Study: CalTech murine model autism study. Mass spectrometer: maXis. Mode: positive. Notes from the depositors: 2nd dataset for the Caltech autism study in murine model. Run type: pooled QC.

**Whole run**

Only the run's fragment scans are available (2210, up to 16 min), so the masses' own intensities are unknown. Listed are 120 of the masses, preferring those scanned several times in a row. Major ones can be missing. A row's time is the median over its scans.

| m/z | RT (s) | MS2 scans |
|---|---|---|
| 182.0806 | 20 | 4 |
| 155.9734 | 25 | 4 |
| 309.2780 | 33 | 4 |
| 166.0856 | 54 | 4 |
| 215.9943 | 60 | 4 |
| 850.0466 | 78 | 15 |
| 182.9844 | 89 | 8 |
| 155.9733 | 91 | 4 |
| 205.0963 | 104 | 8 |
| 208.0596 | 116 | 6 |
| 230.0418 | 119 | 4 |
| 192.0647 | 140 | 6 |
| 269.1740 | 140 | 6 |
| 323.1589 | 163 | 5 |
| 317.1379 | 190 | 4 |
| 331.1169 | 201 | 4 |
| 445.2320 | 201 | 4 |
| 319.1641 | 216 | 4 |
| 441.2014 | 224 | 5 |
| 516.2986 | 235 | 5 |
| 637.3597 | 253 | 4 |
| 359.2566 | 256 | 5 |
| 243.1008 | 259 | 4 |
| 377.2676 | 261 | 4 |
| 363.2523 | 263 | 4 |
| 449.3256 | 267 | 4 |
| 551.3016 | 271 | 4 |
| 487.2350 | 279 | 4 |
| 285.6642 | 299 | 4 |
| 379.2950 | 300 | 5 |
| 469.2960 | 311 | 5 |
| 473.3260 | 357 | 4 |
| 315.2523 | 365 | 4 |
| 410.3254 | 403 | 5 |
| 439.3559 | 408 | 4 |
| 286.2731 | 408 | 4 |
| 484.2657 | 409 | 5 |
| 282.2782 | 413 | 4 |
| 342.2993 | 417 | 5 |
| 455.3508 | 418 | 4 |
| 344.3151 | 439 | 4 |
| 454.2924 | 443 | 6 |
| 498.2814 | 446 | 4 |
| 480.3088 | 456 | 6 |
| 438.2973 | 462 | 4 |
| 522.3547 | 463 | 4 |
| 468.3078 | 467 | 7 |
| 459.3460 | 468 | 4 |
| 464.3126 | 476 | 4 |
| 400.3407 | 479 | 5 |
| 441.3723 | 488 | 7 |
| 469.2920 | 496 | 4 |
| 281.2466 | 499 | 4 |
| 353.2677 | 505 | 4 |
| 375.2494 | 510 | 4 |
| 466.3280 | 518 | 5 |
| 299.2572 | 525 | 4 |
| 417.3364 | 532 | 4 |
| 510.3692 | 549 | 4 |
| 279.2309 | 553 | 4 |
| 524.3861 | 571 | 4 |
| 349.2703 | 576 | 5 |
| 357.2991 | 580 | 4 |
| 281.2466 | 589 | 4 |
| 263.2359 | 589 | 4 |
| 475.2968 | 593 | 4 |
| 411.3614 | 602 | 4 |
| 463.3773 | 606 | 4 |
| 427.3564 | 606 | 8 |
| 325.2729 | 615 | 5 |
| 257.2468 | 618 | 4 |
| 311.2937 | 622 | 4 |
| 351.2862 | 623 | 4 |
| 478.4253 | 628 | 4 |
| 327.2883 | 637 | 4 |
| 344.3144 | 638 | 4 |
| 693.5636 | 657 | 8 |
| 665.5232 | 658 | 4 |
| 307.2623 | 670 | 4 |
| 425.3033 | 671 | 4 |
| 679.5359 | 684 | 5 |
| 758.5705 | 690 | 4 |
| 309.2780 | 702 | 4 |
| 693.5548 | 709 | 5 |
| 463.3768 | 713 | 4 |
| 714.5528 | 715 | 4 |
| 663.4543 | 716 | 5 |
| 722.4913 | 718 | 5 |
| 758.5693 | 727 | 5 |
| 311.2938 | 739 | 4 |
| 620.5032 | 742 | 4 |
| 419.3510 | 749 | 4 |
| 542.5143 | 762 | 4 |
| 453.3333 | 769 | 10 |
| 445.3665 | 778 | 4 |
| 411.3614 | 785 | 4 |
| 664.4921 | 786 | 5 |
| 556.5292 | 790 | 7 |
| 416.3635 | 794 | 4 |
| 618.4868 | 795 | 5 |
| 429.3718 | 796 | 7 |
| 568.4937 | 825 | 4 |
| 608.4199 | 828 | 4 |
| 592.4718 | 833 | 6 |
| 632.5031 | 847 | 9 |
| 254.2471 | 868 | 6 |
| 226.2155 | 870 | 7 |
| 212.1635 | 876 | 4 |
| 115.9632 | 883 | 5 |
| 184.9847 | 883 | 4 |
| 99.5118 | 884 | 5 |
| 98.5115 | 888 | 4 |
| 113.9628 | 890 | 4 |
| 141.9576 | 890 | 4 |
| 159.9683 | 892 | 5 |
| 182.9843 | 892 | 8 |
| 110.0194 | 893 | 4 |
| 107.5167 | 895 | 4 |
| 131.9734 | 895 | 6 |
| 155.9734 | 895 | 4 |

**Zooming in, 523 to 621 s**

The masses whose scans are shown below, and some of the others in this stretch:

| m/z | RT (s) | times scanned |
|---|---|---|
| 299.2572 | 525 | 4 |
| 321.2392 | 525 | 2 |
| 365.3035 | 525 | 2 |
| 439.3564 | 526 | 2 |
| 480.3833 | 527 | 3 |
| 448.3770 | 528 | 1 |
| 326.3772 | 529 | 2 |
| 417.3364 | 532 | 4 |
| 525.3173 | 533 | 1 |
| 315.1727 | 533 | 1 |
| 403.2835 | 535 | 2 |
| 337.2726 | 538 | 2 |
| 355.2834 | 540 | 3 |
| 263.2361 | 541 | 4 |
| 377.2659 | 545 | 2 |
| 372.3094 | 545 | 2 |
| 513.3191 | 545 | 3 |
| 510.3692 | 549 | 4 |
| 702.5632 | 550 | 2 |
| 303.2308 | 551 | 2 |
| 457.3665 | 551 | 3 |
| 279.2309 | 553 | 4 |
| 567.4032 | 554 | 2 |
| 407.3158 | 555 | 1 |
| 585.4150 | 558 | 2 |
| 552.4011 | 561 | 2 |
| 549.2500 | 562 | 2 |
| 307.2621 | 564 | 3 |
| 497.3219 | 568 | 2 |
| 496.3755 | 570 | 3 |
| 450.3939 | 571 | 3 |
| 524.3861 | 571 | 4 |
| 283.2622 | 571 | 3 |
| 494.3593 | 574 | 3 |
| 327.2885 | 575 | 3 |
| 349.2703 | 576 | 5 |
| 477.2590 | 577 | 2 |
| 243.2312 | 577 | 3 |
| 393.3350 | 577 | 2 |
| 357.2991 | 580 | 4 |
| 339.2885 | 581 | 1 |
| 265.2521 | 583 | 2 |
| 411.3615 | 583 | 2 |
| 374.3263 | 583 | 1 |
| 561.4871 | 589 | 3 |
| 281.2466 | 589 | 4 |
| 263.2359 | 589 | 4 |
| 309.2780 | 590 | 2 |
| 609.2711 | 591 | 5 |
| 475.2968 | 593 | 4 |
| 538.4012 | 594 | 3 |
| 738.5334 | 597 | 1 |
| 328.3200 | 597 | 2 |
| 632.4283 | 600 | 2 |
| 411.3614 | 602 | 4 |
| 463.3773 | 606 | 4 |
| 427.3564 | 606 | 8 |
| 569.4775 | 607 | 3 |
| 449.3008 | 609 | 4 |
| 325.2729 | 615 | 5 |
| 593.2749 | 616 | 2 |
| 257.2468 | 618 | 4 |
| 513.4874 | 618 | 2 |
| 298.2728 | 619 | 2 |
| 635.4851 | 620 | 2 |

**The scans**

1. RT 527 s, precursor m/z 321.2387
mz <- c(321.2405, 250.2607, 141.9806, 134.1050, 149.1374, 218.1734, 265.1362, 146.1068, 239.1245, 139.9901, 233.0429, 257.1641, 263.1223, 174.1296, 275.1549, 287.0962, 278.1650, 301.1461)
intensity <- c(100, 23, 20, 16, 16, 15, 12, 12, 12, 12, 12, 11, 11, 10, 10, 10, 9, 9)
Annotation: Ion formula C18H34NaO3+; adduct and structure open. Another ion of the same compound would help confirm this. Much of the strong signal is not assigned to this ion.

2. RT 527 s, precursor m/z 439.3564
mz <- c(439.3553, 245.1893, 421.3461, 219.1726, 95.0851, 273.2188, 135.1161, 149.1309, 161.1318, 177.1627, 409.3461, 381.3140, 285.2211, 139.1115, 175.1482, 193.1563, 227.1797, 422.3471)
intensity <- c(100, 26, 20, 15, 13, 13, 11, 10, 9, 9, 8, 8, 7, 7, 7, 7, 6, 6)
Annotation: Assigned ions: 421.3461 C30H45O+, 273.2188 C19H29O+, 245.1893 C17H25O+, 219.1726 C15H23O+, 135.1161 C10H15+, 95.0851 C7H11+. Ion formula C30H47O2+; adduct and structure open.

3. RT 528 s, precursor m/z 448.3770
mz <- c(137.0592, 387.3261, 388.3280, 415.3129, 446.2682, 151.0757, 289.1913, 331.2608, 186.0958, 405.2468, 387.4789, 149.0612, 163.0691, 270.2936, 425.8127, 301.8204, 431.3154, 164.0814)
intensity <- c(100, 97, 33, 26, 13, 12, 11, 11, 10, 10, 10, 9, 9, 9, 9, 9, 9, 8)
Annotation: Ion formula C28H50NO3+; adduct and structure open.

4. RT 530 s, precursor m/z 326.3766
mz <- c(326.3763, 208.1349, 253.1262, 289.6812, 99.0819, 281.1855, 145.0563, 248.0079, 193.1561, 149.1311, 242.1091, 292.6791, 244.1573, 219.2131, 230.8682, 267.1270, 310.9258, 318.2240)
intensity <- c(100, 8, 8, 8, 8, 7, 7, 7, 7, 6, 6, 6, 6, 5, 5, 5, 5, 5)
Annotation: Best ion formula, uncertain: C22H48N+.

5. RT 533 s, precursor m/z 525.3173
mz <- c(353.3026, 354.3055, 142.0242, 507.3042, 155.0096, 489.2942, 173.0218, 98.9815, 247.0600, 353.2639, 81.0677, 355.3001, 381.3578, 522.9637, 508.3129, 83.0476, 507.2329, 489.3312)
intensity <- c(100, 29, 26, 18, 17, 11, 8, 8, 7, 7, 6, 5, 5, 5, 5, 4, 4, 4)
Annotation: Mass differences fit H2O to 507.3042, 2 H2O to 489.2942.

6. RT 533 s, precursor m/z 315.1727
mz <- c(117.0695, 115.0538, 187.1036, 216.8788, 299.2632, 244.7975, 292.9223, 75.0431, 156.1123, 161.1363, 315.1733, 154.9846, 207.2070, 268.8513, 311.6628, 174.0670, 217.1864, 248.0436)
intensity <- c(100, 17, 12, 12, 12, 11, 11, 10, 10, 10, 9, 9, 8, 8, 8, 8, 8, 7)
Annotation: Small ions: 156.1123 C7H14N3O+, 117.0695 C9H9+, 115.0538 C9H7+, 75.0431 C3H7O2+.

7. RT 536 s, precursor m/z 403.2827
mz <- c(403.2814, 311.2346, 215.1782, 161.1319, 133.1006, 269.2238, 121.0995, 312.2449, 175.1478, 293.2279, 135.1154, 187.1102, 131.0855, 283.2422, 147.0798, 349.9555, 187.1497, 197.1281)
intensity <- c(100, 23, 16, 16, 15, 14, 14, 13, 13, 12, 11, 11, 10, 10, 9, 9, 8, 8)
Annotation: Fragments: 311.2346 C22H31O+, 215.1782 C16H23+, 161.1319 C12H17+, 133.1006 C10H13+. Ion formula C25H39O4+; adduct and structure open.

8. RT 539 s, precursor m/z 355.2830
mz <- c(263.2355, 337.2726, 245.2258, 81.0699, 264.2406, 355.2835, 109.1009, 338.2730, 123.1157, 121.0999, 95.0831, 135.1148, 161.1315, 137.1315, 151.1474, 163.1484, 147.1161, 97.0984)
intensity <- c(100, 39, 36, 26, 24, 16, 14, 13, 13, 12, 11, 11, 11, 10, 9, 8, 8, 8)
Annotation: Losses: H2O (water) to 337.2726. MG 18:2, C21H38O4, [M+H]+ (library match).

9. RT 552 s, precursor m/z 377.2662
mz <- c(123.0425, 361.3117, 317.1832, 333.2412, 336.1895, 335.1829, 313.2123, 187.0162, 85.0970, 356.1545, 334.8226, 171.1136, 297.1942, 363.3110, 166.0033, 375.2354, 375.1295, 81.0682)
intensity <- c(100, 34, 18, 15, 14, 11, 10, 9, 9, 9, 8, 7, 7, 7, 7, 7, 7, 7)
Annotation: This mass peaks at the same time as that of scan 8, and together they fit one molecule, C21H38O4, as [M+H]+ there and [M+Na]+ here. A weak lead: MG 18:2, C21H38O4, [M+Na]+. Another ion of the same compound would help confirm this.

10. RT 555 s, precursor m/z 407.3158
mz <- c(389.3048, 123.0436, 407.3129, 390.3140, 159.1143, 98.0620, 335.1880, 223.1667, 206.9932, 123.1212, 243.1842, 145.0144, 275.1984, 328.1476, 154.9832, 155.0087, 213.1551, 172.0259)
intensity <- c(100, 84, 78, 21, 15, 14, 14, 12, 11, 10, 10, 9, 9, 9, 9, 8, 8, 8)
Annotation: Best ion formula, uncertain: C25H43O4+. A better scan would help confirm this.

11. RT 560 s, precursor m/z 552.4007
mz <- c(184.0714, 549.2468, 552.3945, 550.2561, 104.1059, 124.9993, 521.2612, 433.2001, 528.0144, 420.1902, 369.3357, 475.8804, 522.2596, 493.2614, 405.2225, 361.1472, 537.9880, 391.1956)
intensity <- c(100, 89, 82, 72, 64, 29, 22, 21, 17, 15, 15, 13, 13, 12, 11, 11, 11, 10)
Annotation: Assigned product ions: 124.9993 C2H6O4P+, 104.1059 C5H14NO+. Lipid: LPC 20:0 (C28H58NO7P, [M+H]+).

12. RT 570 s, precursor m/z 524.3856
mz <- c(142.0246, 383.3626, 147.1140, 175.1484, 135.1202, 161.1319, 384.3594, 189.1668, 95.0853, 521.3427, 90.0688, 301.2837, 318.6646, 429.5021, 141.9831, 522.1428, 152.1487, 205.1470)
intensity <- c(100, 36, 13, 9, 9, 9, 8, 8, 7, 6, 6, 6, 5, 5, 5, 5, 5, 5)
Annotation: Fragment formulas: 384.3594 C27H46N+, 161.1319 C12H17+. Best ion formula, uncertain: C30H55NO4P+.

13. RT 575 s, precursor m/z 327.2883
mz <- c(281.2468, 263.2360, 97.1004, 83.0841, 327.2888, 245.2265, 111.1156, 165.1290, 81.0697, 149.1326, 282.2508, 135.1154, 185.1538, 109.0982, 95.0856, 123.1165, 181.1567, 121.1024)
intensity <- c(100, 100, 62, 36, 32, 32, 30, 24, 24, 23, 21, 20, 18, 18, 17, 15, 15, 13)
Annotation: Fragments: 281.2468 C18H33O2+, 263.2360 C18H31O+, 97.1004 C7H13+. Ion formula C20H39O3+; adduct and structure open.

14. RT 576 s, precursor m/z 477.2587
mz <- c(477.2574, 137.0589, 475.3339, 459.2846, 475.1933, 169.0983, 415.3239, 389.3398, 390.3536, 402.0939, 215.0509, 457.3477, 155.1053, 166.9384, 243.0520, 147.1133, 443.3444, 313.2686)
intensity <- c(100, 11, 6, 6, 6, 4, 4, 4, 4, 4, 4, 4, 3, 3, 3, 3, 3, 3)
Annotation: No confident match or formula.

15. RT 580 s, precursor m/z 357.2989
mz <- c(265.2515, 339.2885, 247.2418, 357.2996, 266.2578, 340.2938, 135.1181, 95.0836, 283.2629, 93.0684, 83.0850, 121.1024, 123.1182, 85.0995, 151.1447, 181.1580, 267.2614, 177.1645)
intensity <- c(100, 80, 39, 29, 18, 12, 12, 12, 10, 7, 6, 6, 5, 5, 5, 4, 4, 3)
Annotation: Assigned ions: 339.2885 C21H39O3+, 265.2515 C18H33O+, 247.2418 C18H31+. C21H41O4+; most likely C21H40O4 as [M+H]+. No structure assigned. Class: Glycerolipids.

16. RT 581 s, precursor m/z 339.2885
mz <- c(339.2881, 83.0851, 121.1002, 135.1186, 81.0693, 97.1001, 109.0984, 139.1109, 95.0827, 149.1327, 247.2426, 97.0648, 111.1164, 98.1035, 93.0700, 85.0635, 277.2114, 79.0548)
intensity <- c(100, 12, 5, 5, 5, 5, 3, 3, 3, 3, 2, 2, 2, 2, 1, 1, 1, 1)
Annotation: Elutes with scan 15, and together they fit one molecule, C21H40O4, as [M+H]+ there and [M+H-H2O]+ here. So this ion is probably C21H39O3+.

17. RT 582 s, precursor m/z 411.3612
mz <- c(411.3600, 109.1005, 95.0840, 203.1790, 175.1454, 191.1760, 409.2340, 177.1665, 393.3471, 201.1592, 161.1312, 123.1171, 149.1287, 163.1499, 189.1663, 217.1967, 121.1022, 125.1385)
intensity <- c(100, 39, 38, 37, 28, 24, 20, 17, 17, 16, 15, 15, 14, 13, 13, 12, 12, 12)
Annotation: Assigned ions: 203.1790 C15H23+, 161.1312 C12H17+, 109.1005 C8H13+. Ion formula C29H47O+; adduct and structure open.

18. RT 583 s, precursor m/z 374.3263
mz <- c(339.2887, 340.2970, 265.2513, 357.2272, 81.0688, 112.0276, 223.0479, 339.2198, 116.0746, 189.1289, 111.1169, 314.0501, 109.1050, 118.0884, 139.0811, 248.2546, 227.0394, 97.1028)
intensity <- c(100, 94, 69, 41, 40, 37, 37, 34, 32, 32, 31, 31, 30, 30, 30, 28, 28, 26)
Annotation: Elutes with scan 15, and the two masses fit one molecule, C21H40O4, as [M+H]+ there and [M+NH4]+ here. Assigned product ions: 339.2887 C21H39O3+, 265.2513 C18H33O+. A weak lead: MG 18:1, C21H40O4, [M+NH4]+. Much of the strong signal is not assigned to this ion.

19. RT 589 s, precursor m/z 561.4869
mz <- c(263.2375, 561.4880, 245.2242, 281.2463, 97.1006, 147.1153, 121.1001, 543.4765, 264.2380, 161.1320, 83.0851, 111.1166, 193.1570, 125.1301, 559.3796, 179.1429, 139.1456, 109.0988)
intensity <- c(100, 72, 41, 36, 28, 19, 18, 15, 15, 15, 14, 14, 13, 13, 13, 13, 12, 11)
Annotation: Assigned ions: 281.2463 C18H33O2+, 245.2242 C18H29+. Ion formula C36H65O4+; adduct and structure open. Class: Fatty Acyls.

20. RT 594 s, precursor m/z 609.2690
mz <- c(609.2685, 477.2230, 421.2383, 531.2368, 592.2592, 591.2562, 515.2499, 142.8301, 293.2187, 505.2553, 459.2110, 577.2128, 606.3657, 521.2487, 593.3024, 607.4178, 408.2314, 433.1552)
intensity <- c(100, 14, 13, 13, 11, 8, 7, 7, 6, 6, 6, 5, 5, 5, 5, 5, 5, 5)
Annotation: Fragments: 591.2562 C35H35N4O5+, 531.2368 C33H31N4O3+, 515.2499 C31H35N2O5+, 408.2314 C29H30NO+. Best ion formula, uncertain: C35H37N4O6+. Class: Tetrapyrroles and derivatives.

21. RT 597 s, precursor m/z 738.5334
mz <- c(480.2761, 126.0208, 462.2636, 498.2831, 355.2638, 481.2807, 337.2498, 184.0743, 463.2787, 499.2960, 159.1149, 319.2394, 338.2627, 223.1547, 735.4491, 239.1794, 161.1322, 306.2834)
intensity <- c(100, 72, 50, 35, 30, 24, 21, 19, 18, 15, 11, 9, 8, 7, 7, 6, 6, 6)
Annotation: Small ions: 161.1322 C12H17+.

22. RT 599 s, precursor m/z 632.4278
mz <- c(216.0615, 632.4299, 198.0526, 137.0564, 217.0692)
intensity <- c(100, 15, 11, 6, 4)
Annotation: Best ion formula, uncertain: C33H63NO8P+. Another ion of the same compound would help confirm this.

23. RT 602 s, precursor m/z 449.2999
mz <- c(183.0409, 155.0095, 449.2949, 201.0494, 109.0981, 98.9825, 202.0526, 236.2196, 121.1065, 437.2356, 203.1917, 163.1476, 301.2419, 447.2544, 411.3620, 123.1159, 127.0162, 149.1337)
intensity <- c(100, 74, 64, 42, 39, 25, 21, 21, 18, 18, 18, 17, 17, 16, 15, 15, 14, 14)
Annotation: Small ions: 163.1476 C12H19+, 123.1159 C9H15+.

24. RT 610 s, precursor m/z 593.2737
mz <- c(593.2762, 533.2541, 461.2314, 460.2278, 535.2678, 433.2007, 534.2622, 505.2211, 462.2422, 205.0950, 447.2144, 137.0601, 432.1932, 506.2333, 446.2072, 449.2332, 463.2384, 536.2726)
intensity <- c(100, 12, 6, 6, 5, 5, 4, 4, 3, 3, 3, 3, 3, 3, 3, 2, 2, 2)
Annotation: Fragments: 535.2678 C33H35N4O3+, 533.2541 C33H33N4O3+, 505.2211 C31H29N4O3+, 462.2422 C32H32NO2+, 432.1932 C30H26NO2+, 137.0601 C8H9O2+. Best ion formula, uncertain: C35H37N4O5+. Class: Tetrapyrroles and derivatives.

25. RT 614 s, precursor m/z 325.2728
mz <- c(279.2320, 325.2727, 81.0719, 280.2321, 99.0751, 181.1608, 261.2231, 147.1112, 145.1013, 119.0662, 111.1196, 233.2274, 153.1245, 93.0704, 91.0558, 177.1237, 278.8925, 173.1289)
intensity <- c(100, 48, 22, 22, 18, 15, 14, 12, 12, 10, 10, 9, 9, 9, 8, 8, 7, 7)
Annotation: Assigned ions: 279.2320 C18H31O2+, 145.1013 C11H13+, 93.0704 C7H9+. Ion formula C20H37O3+; adduct and structure open.

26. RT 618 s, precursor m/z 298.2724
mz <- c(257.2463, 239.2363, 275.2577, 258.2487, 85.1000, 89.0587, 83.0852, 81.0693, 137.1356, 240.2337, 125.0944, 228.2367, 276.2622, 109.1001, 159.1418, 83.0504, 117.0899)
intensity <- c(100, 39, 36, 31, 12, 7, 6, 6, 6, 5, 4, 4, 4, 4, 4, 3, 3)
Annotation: Peaks explained: 257.2463 C16H33O2+, 239.2363 C16H31O+, 85.1000 C6H13+, 83.0852 C6H11+. Ion formula C18H36NO2+; adduct and structure open.

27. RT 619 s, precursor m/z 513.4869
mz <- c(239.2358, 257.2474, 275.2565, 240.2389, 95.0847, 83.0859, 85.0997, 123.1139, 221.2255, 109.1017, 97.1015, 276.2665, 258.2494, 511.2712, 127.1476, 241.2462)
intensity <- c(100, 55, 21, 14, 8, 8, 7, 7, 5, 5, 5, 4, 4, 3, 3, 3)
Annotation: Peaks explained: 275.2565 C16H35O3+, 257.2474 C16H33O2+, 239.2358 C16H31O+, 95.0847 C7H11+. Ion formula C32H65O4+; adduct and structure open.

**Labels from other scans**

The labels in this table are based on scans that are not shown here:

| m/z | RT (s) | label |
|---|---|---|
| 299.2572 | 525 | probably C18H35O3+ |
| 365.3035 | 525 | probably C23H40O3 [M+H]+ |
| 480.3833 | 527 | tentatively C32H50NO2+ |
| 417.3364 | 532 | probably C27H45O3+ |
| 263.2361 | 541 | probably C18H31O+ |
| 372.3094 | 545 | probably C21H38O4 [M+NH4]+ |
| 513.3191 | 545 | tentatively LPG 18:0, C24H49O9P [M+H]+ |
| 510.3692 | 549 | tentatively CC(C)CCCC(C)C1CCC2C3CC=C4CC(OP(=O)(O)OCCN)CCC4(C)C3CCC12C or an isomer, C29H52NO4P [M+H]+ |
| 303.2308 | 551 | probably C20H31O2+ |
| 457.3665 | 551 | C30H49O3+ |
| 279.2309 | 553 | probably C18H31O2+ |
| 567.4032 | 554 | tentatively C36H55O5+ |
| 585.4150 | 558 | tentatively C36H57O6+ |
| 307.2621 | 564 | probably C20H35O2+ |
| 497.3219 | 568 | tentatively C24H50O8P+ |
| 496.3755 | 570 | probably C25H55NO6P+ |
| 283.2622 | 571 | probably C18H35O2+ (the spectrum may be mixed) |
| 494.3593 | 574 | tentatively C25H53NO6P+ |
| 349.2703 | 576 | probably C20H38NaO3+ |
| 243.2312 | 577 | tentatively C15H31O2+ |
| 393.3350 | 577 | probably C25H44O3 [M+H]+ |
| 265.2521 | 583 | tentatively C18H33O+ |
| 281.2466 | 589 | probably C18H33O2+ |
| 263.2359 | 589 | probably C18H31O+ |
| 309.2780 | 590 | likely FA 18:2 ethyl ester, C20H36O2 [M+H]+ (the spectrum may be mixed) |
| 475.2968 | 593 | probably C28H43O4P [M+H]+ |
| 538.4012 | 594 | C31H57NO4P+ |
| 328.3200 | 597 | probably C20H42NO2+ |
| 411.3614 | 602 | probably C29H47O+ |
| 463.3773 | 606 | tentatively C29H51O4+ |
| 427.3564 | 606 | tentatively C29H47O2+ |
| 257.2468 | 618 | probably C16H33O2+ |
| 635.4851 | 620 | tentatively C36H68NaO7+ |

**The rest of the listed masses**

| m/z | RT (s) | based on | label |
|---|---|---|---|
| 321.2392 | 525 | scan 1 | probably C18H34NaO3+ (the spectrum may be mixed) |
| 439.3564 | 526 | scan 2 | C30H47O2+ |
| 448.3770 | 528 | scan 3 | probably C28H50NO3+ |
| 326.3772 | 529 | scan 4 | tentatively C22H48N+ |
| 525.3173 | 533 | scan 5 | not assigned |
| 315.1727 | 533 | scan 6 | not assigned |
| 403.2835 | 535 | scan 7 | C25H39O4+ |
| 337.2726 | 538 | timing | probably [M+H-H2O]+ of the molecule that gives 355.2834 (putatively MG 18:2) |
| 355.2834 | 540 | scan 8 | putatively MG 18:2, C21H38O4 [M+H]+ |
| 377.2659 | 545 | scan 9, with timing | probably [M+Na]+ of the molecule that gives 355.2834 (putatively MG 18:2) |
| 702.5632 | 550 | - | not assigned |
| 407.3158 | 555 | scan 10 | tentatively C25H43O4+ |
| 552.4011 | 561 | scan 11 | LPC 20:0, C28H58NO7P [M+H]+ |
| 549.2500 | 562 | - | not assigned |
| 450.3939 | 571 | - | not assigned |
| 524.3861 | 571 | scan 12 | tentatively C30H55NO4P+ |
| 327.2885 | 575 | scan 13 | C20H39O3+ |
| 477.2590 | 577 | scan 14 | not assigned |
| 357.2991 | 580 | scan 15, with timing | probably [M+H]+ of the molecule that gives 374.3263 (tentatively MG 18:1) |
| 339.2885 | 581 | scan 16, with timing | probably [M+H-H2O]+ of the molecule that gives 374.3263 (tentatively MG 18:1) |
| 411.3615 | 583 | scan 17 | probably C29H47O+ |
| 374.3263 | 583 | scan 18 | tentatively MG 18:1, C21H40O4 [M+NH4]+ (the spectrum may be mixed) |
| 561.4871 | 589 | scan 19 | C36H65O4+ |
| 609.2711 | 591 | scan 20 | tentatively C35H37N4O6+ |
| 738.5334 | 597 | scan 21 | not assigned |
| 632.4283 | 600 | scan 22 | tentatively C33H63NO8P+ |
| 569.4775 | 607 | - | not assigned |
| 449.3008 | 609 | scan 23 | not assigned |
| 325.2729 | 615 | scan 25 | C20H37O3+ |
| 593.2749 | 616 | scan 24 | tentatively C35H37N4O5+ |
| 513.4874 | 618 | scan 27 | C32H65O4+ |
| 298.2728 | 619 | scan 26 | C18H36NO2+ |

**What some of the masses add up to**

- At 540 s, 3 masses probably come from one molecule, putatively MG 18:2 (C21H38O4): 355.2834 [M+H]+, 377.2659 [M+Na]+ and 337.2726 [M+H-H2O]+.
- At 583 s, 3 masses probably come from one molecule, tentatively MG 18:1 (C21H40O4): 374.3263 [M+NH4]+, 357.2991 [M+H]+ and 339.2885 [M+H-H2O]+.